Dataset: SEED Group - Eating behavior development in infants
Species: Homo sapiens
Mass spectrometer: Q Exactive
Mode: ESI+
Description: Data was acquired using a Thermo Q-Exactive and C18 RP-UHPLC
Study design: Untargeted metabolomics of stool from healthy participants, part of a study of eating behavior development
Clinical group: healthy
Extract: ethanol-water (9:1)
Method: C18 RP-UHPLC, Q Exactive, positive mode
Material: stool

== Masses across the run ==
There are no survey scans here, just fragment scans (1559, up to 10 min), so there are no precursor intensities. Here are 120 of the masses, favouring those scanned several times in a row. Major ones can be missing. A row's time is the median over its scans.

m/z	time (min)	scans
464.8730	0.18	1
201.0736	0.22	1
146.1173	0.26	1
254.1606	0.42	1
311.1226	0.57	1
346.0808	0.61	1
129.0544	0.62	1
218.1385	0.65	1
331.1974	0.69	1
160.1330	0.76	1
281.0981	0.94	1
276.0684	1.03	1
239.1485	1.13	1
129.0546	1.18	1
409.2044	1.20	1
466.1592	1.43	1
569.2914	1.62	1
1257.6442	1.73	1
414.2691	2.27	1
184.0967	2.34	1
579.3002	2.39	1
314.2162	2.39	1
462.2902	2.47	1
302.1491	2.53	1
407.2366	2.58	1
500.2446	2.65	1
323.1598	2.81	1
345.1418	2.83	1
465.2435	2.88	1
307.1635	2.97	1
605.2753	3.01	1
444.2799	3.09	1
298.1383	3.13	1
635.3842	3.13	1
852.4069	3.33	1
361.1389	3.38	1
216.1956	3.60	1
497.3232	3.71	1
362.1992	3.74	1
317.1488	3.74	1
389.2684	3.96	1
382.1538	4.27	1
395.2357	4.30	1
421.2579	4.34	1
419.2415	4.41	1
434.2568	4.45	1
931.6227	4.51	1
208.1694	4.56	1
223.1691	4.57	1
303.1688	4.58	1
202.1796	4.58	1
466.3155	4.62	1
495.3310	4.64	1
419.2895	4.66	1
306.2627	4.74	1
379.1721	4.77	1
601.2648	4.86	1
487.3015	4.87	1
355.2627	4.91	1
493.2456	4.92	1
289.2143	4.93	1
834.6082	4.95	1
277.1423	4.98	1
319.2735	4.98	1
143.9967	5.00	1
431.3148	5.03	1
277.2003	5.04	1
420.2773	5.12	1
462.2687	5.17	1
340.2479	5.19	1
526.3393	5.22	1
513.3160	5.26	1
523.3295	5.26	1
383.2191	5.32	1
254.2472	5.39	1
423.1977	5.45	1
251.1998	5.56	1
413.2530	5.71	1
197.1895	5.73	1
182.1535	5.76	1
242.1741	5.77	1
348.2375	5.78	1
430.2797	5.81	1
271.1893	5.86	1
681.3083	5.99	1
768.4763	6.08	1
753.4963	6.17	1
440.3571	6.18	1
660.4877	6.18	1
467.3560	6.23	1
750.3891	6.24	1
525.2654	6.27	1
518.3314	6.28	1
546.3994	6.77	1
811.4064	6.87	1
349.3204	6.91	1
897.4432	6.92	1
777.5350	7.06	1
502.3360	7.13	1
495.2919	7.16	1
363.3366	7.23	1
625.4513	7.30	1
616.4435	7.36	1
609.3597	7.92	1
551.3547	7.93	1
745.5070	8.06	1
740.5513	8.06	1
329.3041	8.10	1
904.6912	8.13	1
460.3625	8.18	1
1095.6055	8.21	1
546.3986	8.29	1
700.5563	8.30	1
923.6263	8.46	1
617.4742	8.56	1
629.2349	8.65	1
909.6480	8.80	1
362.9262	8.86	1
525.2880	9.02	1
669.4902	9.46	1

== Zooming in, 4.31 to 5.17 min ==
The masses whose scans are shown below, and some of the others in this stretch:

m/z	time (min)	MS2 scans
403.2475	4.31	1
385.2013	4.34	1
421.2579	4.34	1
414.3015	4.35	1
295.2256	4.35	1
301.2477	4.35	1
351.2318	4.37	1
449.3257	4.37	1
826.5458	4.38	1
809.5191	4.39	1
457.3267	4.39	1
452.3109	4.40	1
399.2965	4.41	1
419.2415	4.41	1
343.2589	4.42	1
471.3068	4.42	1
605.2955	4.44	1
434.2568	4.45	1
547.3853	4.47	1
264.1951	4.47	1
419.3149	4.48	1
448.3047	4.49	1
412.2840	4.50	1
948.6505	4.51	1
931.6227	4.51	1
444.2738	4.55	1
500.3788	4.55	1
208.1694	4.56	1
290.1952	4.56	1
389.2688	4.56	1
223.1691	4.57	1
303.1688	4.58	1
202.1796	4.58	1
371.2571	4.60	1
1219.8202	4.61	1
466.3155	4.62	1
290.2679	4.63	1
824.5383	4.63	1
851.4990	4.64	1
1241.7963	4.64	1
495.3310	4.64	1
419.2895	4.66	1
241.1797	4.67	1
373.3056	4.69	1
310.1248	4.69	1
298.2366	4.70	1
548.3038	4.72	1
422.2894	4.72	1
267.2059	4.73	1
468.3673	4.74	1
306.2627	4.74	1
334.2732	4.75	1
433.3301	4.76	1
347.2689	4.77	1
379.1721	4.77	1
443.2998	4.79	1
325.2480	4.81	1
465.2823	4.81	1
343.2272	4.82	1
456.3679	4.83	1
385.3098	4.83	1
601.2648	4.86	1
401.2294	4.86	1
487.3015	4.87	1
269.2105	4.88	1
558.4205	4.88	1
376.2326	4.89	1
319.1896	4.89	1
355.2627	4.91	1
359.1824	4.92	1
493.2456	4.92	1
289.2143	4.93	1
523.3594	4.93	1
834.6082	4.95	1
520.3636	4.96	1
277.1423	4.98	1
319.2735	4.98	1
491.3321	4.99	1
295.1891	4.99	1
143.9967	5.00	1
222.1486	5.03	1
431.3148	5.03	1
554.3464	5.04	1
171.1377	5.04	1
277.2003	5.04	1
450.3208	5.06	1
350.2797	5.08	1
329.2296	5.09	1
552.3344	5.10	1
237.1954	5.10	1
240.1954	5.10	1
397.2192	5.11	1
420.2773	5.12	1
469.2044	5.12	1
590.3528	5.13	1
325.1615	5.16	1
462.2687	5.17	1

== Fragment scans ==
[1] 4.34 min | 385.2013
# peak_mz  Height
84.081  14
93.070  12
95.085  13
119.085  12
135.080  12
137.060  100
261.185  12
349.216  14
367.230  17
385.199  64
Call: By mass alone: 119.085 C9H11+, 95.085 C7H11+, 93.070 C7H9+, 84.081 C5H10N+.

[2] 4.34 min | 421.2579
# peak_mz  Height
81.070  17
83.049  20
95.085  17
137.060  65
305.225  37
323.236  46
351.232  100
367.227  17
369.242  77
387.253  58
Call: Likely formula C24H36O6 ([M+H]+, ion C24H37O6+). Estimated probability 0.82.
Assigned peaks: 81.070 C6H9+; 83.049 C5H7O+; 95.085 C7H11+; 137.060 C8H9O2+; 305.225 C23H29+; 323.236 C23H31O+; 367.227 C24H31O3+ (3 H2O lost)

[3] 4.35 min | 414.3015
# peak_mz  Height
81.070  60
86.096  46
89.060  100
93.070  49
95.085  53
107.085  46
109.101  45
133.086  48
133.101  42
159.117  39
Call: Likely Glycoursodeoxycholic acid, CC(CCC(=O)NCC(=O)O)C1CCC2C3C(O)CC4CC(O)CCC4(C)C3CCC12C or a close isomer (C26H43NO5, [M+H-2H2O]+). Estimated probability 0.74.
Candidates, with the chance of each: Glycoursodeoxycholic acid, CC(CCC(=O)NCC(=O)O)C1CCC2C3C(O)CC4CC(O)CCC4(C)C3CCC12C as [M+H-2H2O]+: 0.06; CC(CCC(=O)NCC(=O)O)C1CCC2C3CC=C4CC(O)CCC4(C)C3CCC12C as [M+H-H2O]+: 0.04; none of these: 0.90
Assigned peaks: 81.070 C6H9+; 86.096 C5H12N+; 93.070 C7H9+; 95.085 C7H11+; 107.085 C8H11+; 109.101 C8H13+; 159.117 C12H15+

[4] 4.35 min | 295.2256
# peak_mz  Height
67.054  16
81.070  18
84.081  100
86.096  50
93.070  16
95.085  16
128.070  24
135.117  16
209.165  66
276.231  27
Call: By mass alone: 135.117 C10H15+, 95.085 C7H11+, 93.070 C7H9+, 86.096 C5H12N+, 84.081 C5H10N+, 81.070 C6H9+, 67.054 C5H7+. Possible markers: 86.096 (leucine or isoleucine immonium), 84.081 (lysine or pipecolate immonium).

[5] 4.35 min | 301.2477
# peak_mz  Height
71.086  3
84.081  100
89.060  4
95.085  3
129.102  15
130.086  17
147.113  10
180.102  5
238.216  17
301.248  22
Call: [M+H]+ of C16H32N2O3; best candidate, uncertain: Lys-C10:0, CCCCCCCCCC(=O)NC(CCCCN)C(=O)O. Estimated probability 0.50.
Candidates for C16H32N2O3 [M+H]+, with the chance of each: Lys-C10:0, CCCCCCCCCC(=O)NC(CCCCN)C(=O)O: 0.50; C10:0 N-Acyl Lysine, CCCCCCCCCC(=O)NCCCCC(N)C(=O)O: 0.04; none of these: 0.46
Assigned peaks: 84.081 C5H10N+; 129.102 C6H13N2O+; 130.086 C6H12NO2+; 147.113 C6H15N2O2+; 238.216 C15H28NO+ (CH5NO2 lost); 301.248 C16H33N2O3+ precursor

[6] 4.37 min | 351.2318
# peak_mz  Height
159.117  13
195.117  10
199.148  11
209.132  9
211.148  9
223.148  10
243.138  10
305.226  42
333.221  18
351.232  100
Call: Composition C24H31O2+; not identified further. Estimated probability 1.00.
Assigned peaks: 159.117 C12H15+; 195.117 C15H15+; 199.148 C15H19+; 209.132 C16H17+; 211.148 C16H19+; 223.148 C17H19+; 243.138 C16H19O2+; 305.226 C23H29+ (CH2O2 lost); 333.221 C24H29O+ (H2O lost); 351.232 C24H31O2+ precursor

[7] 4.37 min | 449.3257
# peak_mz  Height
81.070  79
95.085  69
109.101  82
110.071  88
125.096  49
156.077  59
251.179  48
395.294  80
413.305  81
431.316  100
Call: Tentative formulas, best first: C28H41N4O+, score 0.10. Precursor loses H2O to 431.316, 2 H2O to 413.305, 3 H2O to 395.294. By mass alone: 125.096 C8H13O+, 109.101 C8H13+, 95.085 C7H11+, 81.070 C6H9+.

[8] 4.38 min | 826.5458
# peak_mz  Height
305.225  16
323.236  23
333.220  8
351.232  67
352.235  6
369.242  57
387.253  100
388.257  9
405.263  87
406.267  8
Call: Tentatively 3a-7,12-diketo-cholanic-acid, CC(CCC(=O)O)C1CCC2C3C(=O)CC4CC(O)CCC4(C)C3CC(=O)C12C or a related isomer (C24H36O5, [2M+NH4]+). This ion alone may not settle the call. Estimated probability 0.56.
Assigned peaks: 305.225 C23H29+; 323.236 C23H31O+; 333.220 C24H29O+; 351.232 C24H31O2+; 369.242 C24H33O3+; 387.253 C24H35O4+; 405.263 C24H37O5+

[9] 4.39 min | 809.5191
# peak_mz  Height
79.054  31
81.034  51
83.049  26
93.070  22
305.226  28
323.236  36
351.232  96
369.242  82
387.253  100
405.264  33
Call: Tentative composition C48H73O10+. A better scan would help confirm this. Estimated probability 0.79.
Assigned peaks: 79.054 C6H7+; 81.034 C5H5O+; 83.049 C5H7O+; 93.070 C7H9+; 305.226 C23H29+; 323.236 C23H31O+; 351.232 C24H31O2+; 369.242 C24H33O3+; 387.253 C24H35O4+; 405.264 C24H37O5+

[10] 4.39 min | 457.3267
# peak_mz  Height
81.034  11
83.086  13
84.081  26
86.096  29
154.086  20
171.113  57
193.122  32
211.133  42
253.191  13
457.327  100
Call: Tentative formulas, best first: C24H45N2O6+, score 0.46. By mass alone: 171.113 C8H15N2O2+, 154.086 C8H12NO2+, 86.096 C5H12N+, 84.081 C5H10N+, 83.086 C6H11+, 81.034 C5H5O+. Possible markers: 86.096 (leucine or isoleucine immonium), 84.081 (lysine or pipecolate immonium).

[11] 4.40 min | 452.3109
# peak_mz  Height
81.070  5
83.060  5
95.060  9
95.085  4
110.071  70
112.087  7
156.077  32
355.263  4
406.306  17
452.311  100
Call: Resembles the [M+H-H2O]+ spectrum of His-CA (CC(CCC(=O)NC(Cc1c[nH]cn1)C(=O)O)C1CCC2C3C(O)CC4CC(O)CCC4(C)C3CC(O)C12C, m/z 528.3432); the precursor differs by -C6H4. Ion formula C24H42N3O5+. Treat the relationship as a lead only.
Assigned peaks: 81.070 C6H9+; 83.060 C4H7N2+; 95.060 C5H7N2+; 95.085 C7H11+; 110.071 C5H8N3+; 112.087 C5H10N3+; 156.077 C6H10N3O2+; 452.311 C24H42N3O5+ precursor

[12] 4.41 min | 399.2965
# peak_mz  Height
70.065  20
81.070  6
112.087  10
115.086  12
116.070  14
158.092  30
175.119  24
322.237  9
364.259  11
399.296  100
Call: Level 3: related to the [M+H]+ ion of 3-hydroxytridecanoyl arginine, CCCCCCCCCCC(O)CC(=O)NC(CCCNC(=N)N)C(=O)O, with +C (+12.0000 Da). Formula C20H38N4O4, [M+H]+. The formula is firmer than the structure.
Assigned peaks: 70.065 C4H8N+; 81.070 C6H9+; 112.087 C5H10N3+; 115.086 C5H11N2O+; 116.070 C5H10NO2+; 158.092 C6H12N3O2+; 175.119 C6H15N4O2+; 322.237 C19H32NO3+ (CH7N3O lost); 364.259 C20H34N3O3+ (H2O + NH3 lost); 399.296 C20H39N4O4+ precursor

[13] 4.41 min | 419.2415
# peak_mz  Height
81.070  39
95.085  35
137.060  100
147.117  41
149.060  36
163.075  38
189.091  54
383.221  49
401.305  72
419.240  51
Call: Composition C24H35O6+; not identified further. Estimated probability 1.00. Class: Steroids and steroid derivatives.
Assigned peaks: 81.070 C6H9+; 95.085 C7H11+; 137.060 C8H9O2+; 147.117 C11H15+; 149.060 C9H9O2+; 163.075 C10H11O2+; 189.091 C12H13O2+; 383.221 C24H31O4+ (2 H2O lost); 419.240 C24H35O6+ precursor

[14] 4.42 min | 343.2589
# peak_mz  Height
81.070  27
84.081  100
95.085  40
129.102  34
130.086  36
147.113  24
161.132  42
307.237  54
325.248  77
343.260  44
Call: Composition C18H35N2O4+; not identified further. Estimated probability 1.00.
Assigned peaks: 81.070 C6H9+; 84.081 C5H10N+; 95.085 C7H11+; 129.102 C6H13N2O+; 130.086 C6H12NO2+; 147.113 C6H15N2O2+; 161.132 C12H17+; 307.237 C18H31N2O2+ (2 H2O lost); 325.248 C18H33N2O3+ (H2O lost); 343.260 C18H35N2O4+ precursor

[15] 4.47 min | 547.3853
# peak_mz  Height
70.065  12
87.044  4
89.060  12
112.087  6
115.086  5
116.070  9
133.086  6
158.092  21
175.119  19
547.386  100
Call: Likely formula C30H50N4O5 ([M+H]+, ion C30H51N4O5+). Estimated probability 0.83.
Assigned peaks: 70.065 C4H8N+; 87.044 C4H7O2+; 112.087 C5H10N3+; 115.086 C5H11N2O+; 116.070 C5H10NO2+; 158.092 C6H12N3O2+; 175.119 C6H15N4O2+; 547.386 C30H51N4O5+ precursor

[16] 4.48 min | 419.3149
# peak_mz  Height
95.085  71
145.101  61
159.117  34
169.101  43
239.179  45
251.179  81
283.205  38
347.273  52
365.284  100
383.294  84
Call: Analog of 3a,7k-chenodeoxy-cholic-acid (CC(CCC(=O)O)C1CCC2C3C(=O)CC4CC(O)CCC4(C)C3CCC12C); mass difference +28.0313, +C2H4. So [M+H]+ of C26H42O4. The formula is firmer than the structure.
Assigned peaks: 95.085 C7H11+; 145.101 C11H13+; 159.117 C12H15+; 347.273 C26H35+; 365.284 C26H37O+ (3 H2O lost); 383.294 C26H39O2+ (2 H2O lost)

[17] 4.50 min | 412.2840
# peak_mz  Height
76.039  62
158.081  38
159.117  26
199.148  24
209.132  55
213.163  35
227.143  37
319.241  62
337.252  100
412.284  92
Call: Composition C26H38NO3+; not identified further. Estimated probability 0.99. Class: Steroids and steroid derivatives.
Assigned peaks: 76.039 C2H6NO2+; 158.081 C7H12NO3+; 159.117 C12H15+; 199.148 C15H19+; 209.132 C16H17+; 213.163 C16H21+; 227.143 C16H19O+; 319.241 C24H31+ (C2H7NO3 lost); 337.252 C24H33O+ (C2H5NO2 lost); 412.284 C26H38NO3+ precursor

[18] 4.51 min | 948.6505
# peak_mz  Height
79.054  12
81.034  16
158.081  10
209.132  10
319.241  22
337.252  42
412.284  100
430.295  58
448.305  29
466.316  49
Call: Likely glycocholic acid, CC(CCC(=O)NCC(=O)O)C1CCC2C3C(O)CC4CC(O)CCC4(C)C3CC(O)C12C or a close isomer (C26H43NO6, [2M+NH4]+). Estimated probability 0.84. Class: Steroids and steroid derivatives. This ion alone may not settle the call.
Assigned peaks: 79.054 C6H7+; 81.034 C5H5O+; 158.081 C7H12NO3+; 209.132 C16H17+; 319.241 C24H31+; 337.252 C24H33O+; 412.284 C26H38NO3+; 430.295 C26H40NO4+; 448.305 C26H42NO5+; 466.316 C26H44NO6+

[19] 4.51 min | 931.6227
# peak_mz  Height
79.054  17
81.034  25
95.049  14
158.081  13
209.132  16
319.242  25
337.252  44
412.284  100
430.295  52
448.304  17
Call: Appears at about the same time as scan 18, and together they fit one molecule, C26H43NO6, as [2M+NH4]+ there and [2M+H]+ here. So this ion is probably C52H87N2O12+.
Assigned peaks: 79.054 C6H7+; 81.034 C5H5O+; 95.049 C6H7O+; 158.081 C7H12NO3+; 209.132 C16H17+; 319.242 C24H31+; 337.252 C24H33O+; 412.284 C26H38NO3+; 430.295 C26H40NO4+; 448.304 C26H42NO5+

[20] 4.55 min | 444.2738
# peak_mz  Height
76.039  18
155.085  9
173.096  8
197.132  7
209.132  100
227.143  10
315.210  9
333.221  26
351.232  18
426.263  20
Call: Composition C26H38NO5+; not identified further. Estimated probability 1.00. Class: Steroids and steroid derivatives.
Assigned peaks: 76.039 C2H6NO2+; 155.085 C12H11+; 173.096 C12H13O+; 197.132 C15H17+; 209.132 C16H17+; 227.143 C16H19O+; 315.210 C24H27+; 333.221 C24H29O+; 351.232 C24H31O2+ (C2H7NO3 lost); 426.263 C26H36NO4+ (H2O lost)

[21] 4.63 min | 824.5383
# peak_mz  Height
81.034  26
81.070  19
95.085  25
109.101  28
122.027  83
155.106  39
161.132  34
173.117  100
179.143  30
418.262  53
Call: By mass alone: 161.132 C12H17+, 109.101 C8H13+, 95.085 C7H11+, 81.070 C6H9+, 81.034 C5H5O+.

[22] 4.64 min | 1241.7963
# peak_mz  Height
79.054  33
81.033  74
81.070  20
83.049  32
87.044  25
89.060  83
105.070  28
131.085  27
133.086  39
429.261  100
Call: By mass alone: 131.085 C10H11+, 105.070 C8H9+, 89.060 C4H9O2+, 87.044 C4H7O2+, 83.049 C5H7O+, 81.070 C6H9+, 81.033 C5H5O+, 79.054 C6H7+. Possible markers: 89.060 (polyethylene glycol unit).

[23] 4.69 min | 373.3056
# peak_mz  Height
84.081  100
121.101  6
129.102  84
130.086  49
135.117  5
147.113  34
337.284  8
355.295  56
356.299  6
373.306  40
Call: Likely formula C20H40N2O4 ([M+H]+, ion C20H41N2O4+). Estimated probability 0.96.
Assigned peaks: 84.081 C5H10N+; 129.102 C6H13N2O+; 130.086 C6H12NO2+; 135.117 C10H15+; 147.113 C6H15N2O2+; 337.284 C20H37N2O2+ (2 H2O lost); 355.295 C20H39N2O3+ (H2O lost); 373.306 C20H41N2O4+ precursor

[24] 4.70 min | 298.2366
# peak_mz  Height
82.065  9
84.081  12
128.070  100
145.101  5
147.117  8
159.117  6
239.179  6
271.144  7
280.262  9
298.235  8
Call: Tentative composition C17H32NO3+. Estimated probability 0.90.
Assigned peaks: 82.065 C5H8N+; 84.081 C5H10N+; 128.070 C6H10NO2+; 145.101 C11H13+; 147.117 C11H15+; 159.117 C12H15+; 298.235 C17H32NO3+ precursor

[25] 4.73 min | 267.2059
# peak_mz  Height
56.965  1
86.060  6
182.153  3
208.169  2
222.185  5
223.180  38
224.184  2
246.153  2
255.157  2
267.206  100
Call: Tentative composition C15H27N2O2+. Estimated probability 0.88.
Assigned peaks: 86.060 C4H8NO+; 182.153 C11H20NO+ (C4H7NO lost); 208.169 C13H22NO+ (C2H5NO lost); 222.185 C14H24NO+ (CH3NO lost); 223.180 C13H23N2O+ (C2H4O lost); 267.206 C15H27N2O2+ precursor

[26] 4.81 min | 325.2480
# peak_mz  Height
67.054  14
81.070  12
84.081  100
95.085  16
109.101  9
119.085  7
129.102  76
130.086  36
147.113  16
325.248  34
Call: Likely formula C18H32N2O3 ([M+H]+, ion C18H33N2O3+). Estimated probability 0.89.
Assigned peaks: 67.054 C5H7+; 81.070 C6H9+; 84.081 C5H10N+; 95.085 C7H11+; 109.101 C8H13+; 119.085 C9H11+; 129.102 C6H13N2O+; 130.086 C6H12NO2+; 147.113 C6H15N2O2+; 325.248 C18H33N2O3+ precursor

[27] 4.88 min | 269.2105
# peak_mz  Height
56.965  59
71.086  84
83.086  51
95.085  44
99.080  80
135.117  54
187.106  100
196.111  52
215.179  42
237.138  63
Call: Composition C16H29O3+; not identified further. Estimated probability 0.95.
Assigned peaks: 71.086 C5H11+; 83.086 C6H11+; 95.085 C7H11+; 99.080 C6H11O+; 135.117 C10H15+; 215.179 C16H23+ (3 H2O lost)

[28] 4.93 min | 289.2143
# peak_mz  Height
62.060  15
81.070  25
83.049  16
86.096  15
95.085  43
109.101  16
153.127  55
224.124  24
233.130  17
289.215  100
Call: By mass alone: 153.127 C10H17O+, 109.101 C8H13+, 95.085 C7H11+, 86.096 C5H12N+, 83.049 C5H7O+, 81.070 C6H9+, 62.060 C2H8NO+. Possible markers: 86.096 (leucine or isoleucine immonium).

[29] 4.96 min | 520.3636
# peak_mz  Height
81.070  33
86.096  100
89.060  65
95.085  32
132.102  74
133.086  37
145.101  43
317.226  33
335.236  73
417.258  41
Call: Tentative composition C30H50NO6+. Estimated probability 0.56.
Assigned peaks: 81.070 C6H9+; 86.096 C5H12N+; 95.085 C7H11+; 132.102 C6H14NO2+; 145.101 C11H13+

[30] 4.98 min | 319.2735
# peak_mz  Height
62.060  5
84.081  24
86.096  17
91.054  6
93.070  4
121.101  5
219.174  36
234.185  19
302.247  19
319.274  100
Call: Likely formula C20H34N2O ([M+H]+, ion C20H35N2O+). Estimated probability 0.71.
Assigned peaks: 62.060 C2H8NO+; 84.081 C5H10N+; 86.096 C5H12N+; 91.054 C7H7+; 93.070 C7H9+; 219.174 C15H23O+; 234.185 C15H24NO+ (C5H11N lost); 302.247 C20H32NO+ (NH3 lost); 319.274 C20H35N2O+ precursor

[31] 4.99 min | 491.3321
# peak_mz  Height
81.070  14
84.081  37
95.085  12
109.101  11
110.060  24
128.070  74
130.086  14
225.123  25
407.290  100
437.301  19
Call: Likely formula C24H46N2O8 ([M+H]+, ion C24H47N2O8+). Estimated probability 0.93.
Candidates for C24H46N2O8 [M+H]+, with the chance of each: CCCCCCCCCCCC(=O)NC(CCCCNC1C(O)OC(CO)C(O)C1O)C(=O)O (in silico): 0.06; CCCCCCCCCCCC(=O)NCCCCC(NCC(=O)C(O)C(O)C(O)CO)C(=O)O (in silico): 0.04; none of these: 0.90
Assigned peaks: 81.070 C6H9+; 84.081 C5H10N+; 95.085 C7H11+; 109.101 C8H13+; 110.060 C6H8NO+; 128.070 C6H10NO2+; 130.086 C6H12NO2+; 225.123 C11H17N2O3+; 407.290 C23H39N2O4+; 437.301 C24H41N2O5+ (3 H2O lost)

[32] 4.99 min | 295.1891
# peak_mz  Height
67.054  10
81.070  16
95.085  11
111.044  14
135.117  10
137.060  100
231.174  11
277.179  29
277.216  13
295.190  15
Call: Likely formula C17H26O4 ([M+H]+, ion C17H27O4+). Estimated probability 0.82.
Assigned peaks: 67.054 C5H7+; 81.070 C6H9+; 95.085 C7H11+; 111.044 C6H7O2+; 135.117 C10H15+; 137.060 C8H9O2+; 231.174 C16H23O+ (CH2O2 + H2O lost); 277.179 C17H25O3+ (H2O lost); 295.190 C17H27O4+ precursor

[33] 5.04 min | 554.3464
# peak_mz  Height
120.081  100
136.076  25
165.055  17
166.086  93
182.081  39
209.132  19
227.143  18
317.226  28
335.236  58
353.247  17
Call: Likely formula C33H47NO6 ([M+H]+, ion C33H48NO6+). Estimated probability 0.96. Class: Steroids and steroid derivatives.
Candidates for C33H47NO6 [M+H]+, with the chance of each: CC(CCC(=O)NC(Cc1ccccc1)C(=O)O)C1CCC2C3C(=O)CC4CC(O)CCC4(C)C3CC(O)C12C (in silico): 0.13; none of these: 0.87
Assigned peaks: 120.081 C8H10N+; 136.076 C8H10NO+; 165.055 C9H9O3+; 166.086 C9H12NO2+; 182.081 C9H12NO3+; 209.132 C16H17+; 227.143 C16H19O+; 317.226 C24H29+; 335.236 C24H31O+; 353.247 C24H33O2+

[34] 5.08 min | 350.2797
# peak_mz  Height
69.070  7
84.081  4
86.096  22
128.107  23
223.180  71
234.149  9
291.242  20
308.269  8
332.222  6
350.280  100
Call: Composition C20H36N3O2+; not identified further. Estimated probability 0.96.
Assigned peaks: 69.070 C5H9+; 84.081 C5H10N+; 86.096 C5H12N+; 128.107 C7H14NO+; 223.180 C13H23N2O+; 234.149 C14H20NO2+; 291.242 C18H31N2O+ (C2H5NO lost); 308.269 C18H34N3O+ (C2H2O lost); 350.280 C20H36N3O2+ precursor

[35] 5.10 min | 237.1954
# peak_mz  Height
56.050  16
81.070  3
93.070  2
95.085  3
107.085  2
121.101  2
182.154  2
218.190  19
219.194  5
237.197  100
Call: Tentative composition C14H25N2O+. This ion alone may not settle the call. Estimated probability 0.61.
Assigned peaks: 56.050 C3H6N+; 81.070 C6H9+; 93.070 C7H9+; 95.085 C7H11+; 107.085 C8H11+; 182.154 C11H20NO+ (C3H5N lost); 237.197 C14H25N2O+ precursor

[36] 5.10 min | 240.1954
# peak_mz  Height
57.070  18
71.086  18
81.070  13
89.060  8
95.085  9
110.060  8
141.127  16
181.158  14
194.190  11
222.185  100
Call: Composition C14H26NO2+; not identified further. Estimated probability 0.99.
Assigned peaks: 57.070 C4H9+; 71.086 C5H11+; 81.070 C6H9+; 95.085 C7H11+; 110.060 C6H8NO+; 141.127 C9H17O+ (C5H9NO lost); 181.158 C12H21O+ (C2H5NO lost); 194.190 C13H24N+ (CH2O2 lost); 222.185 C14H24NO+ (H2O lost)

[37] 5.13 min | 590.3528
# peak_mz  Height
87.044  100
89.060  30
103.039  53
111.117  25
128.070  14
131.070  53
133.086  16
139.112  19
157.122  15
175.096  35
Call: Likely formula C29H48O11 ([M+NH4]+, ion C29H52NO11+). Estimated probability 0.96.
Assigned peaks: 87.044 C4H7O2+; 89.060 C4H9O2+; 103.039 C4H7O3+; 111.117 C8H15+; 131.070 C6H11O3+; 139.112 C9H15O+; 157.122 C9H17O2+; 175.096 C8H15O4+

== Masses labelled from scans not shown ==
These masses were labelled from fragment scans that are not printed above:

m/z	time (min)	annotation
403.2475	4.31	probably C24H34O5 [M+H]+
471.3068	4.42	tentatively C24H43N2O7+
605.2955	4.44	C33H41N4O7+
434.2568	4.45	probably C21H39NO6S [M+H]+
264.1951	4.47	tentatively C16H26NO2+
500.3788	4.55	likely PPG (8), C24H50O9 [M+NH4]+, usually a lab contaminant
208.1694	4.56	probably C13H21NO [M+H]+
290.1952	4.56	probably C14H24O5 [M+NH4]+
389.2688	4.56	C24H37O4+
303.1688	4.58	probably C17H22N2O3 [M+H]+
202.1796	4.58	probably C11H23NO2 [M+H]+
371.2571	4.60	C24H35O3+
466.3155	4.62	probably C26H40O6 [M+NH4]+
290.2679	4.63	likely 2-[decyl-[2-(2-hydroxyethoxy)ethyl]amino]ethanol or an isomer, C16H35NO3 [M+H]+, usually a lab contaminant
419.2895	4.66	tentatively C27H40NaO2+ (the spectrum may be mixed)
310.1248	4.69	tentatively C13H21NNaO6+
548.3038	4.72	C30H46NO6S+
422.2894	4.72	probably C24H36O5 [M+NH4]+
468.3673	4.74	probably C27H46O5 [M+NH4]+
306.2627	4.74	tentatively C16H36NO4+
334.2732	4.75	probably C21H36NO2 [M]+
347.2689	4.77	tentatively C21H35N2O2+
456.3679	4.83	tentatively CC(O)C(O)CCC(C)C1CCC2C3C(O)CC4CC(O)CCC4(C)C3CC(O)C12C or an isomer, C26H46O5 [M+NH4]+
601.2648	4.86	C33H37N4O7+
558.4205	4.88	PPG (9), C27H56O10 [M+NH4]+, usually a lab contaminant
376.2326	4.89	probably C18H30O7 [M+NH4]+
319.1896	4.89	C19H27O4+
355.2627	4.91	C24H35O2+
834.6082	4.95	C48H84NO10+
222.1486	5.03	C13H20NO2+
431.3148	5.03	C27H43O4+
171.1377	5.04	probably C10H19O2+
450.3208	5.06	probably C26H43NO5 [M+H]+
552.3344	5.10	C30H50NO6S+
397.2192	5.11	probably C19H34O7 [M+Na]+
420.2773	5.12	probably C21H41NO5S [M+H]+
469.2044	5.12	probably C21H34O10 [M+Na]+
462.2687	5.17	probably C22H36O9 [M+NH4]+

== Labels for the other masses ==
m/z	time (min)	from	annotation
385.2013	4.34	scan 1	no label
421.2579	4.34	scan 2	probably C24H36O6 [M+H]+
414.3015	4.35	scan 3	likely Glycoursodeoxycholic acid or an isomer, C26H43NO5 [M+H-2H2O]+
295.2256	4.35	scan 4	no label
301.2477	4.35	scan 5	tentatively Lys-C10:0, C16H32N2O3 [M+H]+
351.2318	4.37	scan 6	C24H31O2+
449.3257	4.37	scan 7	no label
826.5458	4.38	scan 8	tentatively 3a-7,12-diketo-cholanic-acid or an isomer, C24H36O5 [2M+NH4]+
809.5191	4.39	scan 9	tentatively C48H73O10+
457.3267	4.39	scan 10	no label
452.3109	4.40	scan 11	C24H42N3O5+
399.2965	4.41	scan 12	probably C20H38N4O4 [M+H]+
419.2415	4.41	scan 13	C24H35O6+
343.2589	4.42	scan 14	C18H35N2O4+
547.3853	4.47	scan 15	probably C30H50N4O5 [M+H]+
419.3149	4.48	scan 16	probably C26H42O4 [M+H]+
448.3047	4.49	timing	probably [M+H-H2O]+ of the molecule that gives 948.6505 (likely glycocholic acid or an isomer)
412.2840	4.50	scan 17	C26H38NO3+
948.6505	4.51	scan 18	likely glycocholic acid or an isomer, C26H43NO6 [2M+NH4]+
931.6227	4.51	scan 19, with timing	probably [2M+H]+ of the molecule that gives 948.6505 (likely glycocholic acid or an isomer)
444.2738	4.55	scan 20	C26H38NO5+
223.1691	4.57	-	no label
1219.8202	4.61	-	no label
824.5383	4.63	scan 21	no label
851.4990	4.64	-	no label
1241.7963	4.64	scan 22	no label
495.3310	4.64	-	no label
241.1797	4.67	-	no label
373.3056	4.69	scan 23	probably C20H40N2O4 [M+H]+
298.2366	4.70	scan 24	tentatively C17H32NO3+
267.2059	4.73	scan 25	tentatively C15H27N2O2+
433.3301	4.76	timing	probably [M+H-H2O]+ of the molecule that gives 468.3673 (C27H46O5)
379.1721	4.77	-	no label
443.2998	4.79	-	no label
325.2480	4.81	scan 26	probably C18H32N2O3 [M+H]+
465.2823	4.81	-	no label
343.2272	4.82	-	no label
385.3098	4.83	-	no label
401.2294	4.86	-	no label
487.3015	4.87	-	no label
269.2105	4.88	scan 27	C16H29O3+
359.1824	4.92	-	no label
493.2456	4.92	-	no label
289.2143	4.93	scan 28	no label
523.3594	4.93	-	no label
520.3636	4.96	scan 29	tentatively C30H50NO6+
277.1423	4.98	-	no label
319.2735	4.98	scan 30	probably C20H34N2O [M+H]+
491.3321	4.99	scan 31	probably C24H46N2O8 [M+H]+
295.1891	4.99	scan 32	probably C17H26O4 [M+H]+
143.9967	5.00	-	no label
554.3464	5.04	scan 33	probably C33H47NO6 [M+H]+
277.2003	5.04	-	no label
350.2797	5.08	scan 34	C20H36N3O2+
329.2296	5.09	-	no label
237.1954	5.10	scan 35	tentatively C14H25N2O+
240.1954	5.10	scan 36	C14H26NO2+
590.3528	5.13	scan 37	probably C29H48O11 [M+NH4]+
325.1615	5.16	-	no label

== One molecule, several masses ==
- At 4.51 min, 3 masses probably come from one molecule, likely glycocholic acid or an isomer (C26H43NO6): 948.6505 [2M+NH4]+, 448.3047 [M+H-H2O]+ and 931.6227 [2M+H]+.
- At 4.74 min, 2 masses probably come from one molecule, C27H46O5: 468.3673 [M+NH4]+ and 433.3301 [M+H-H2O]+.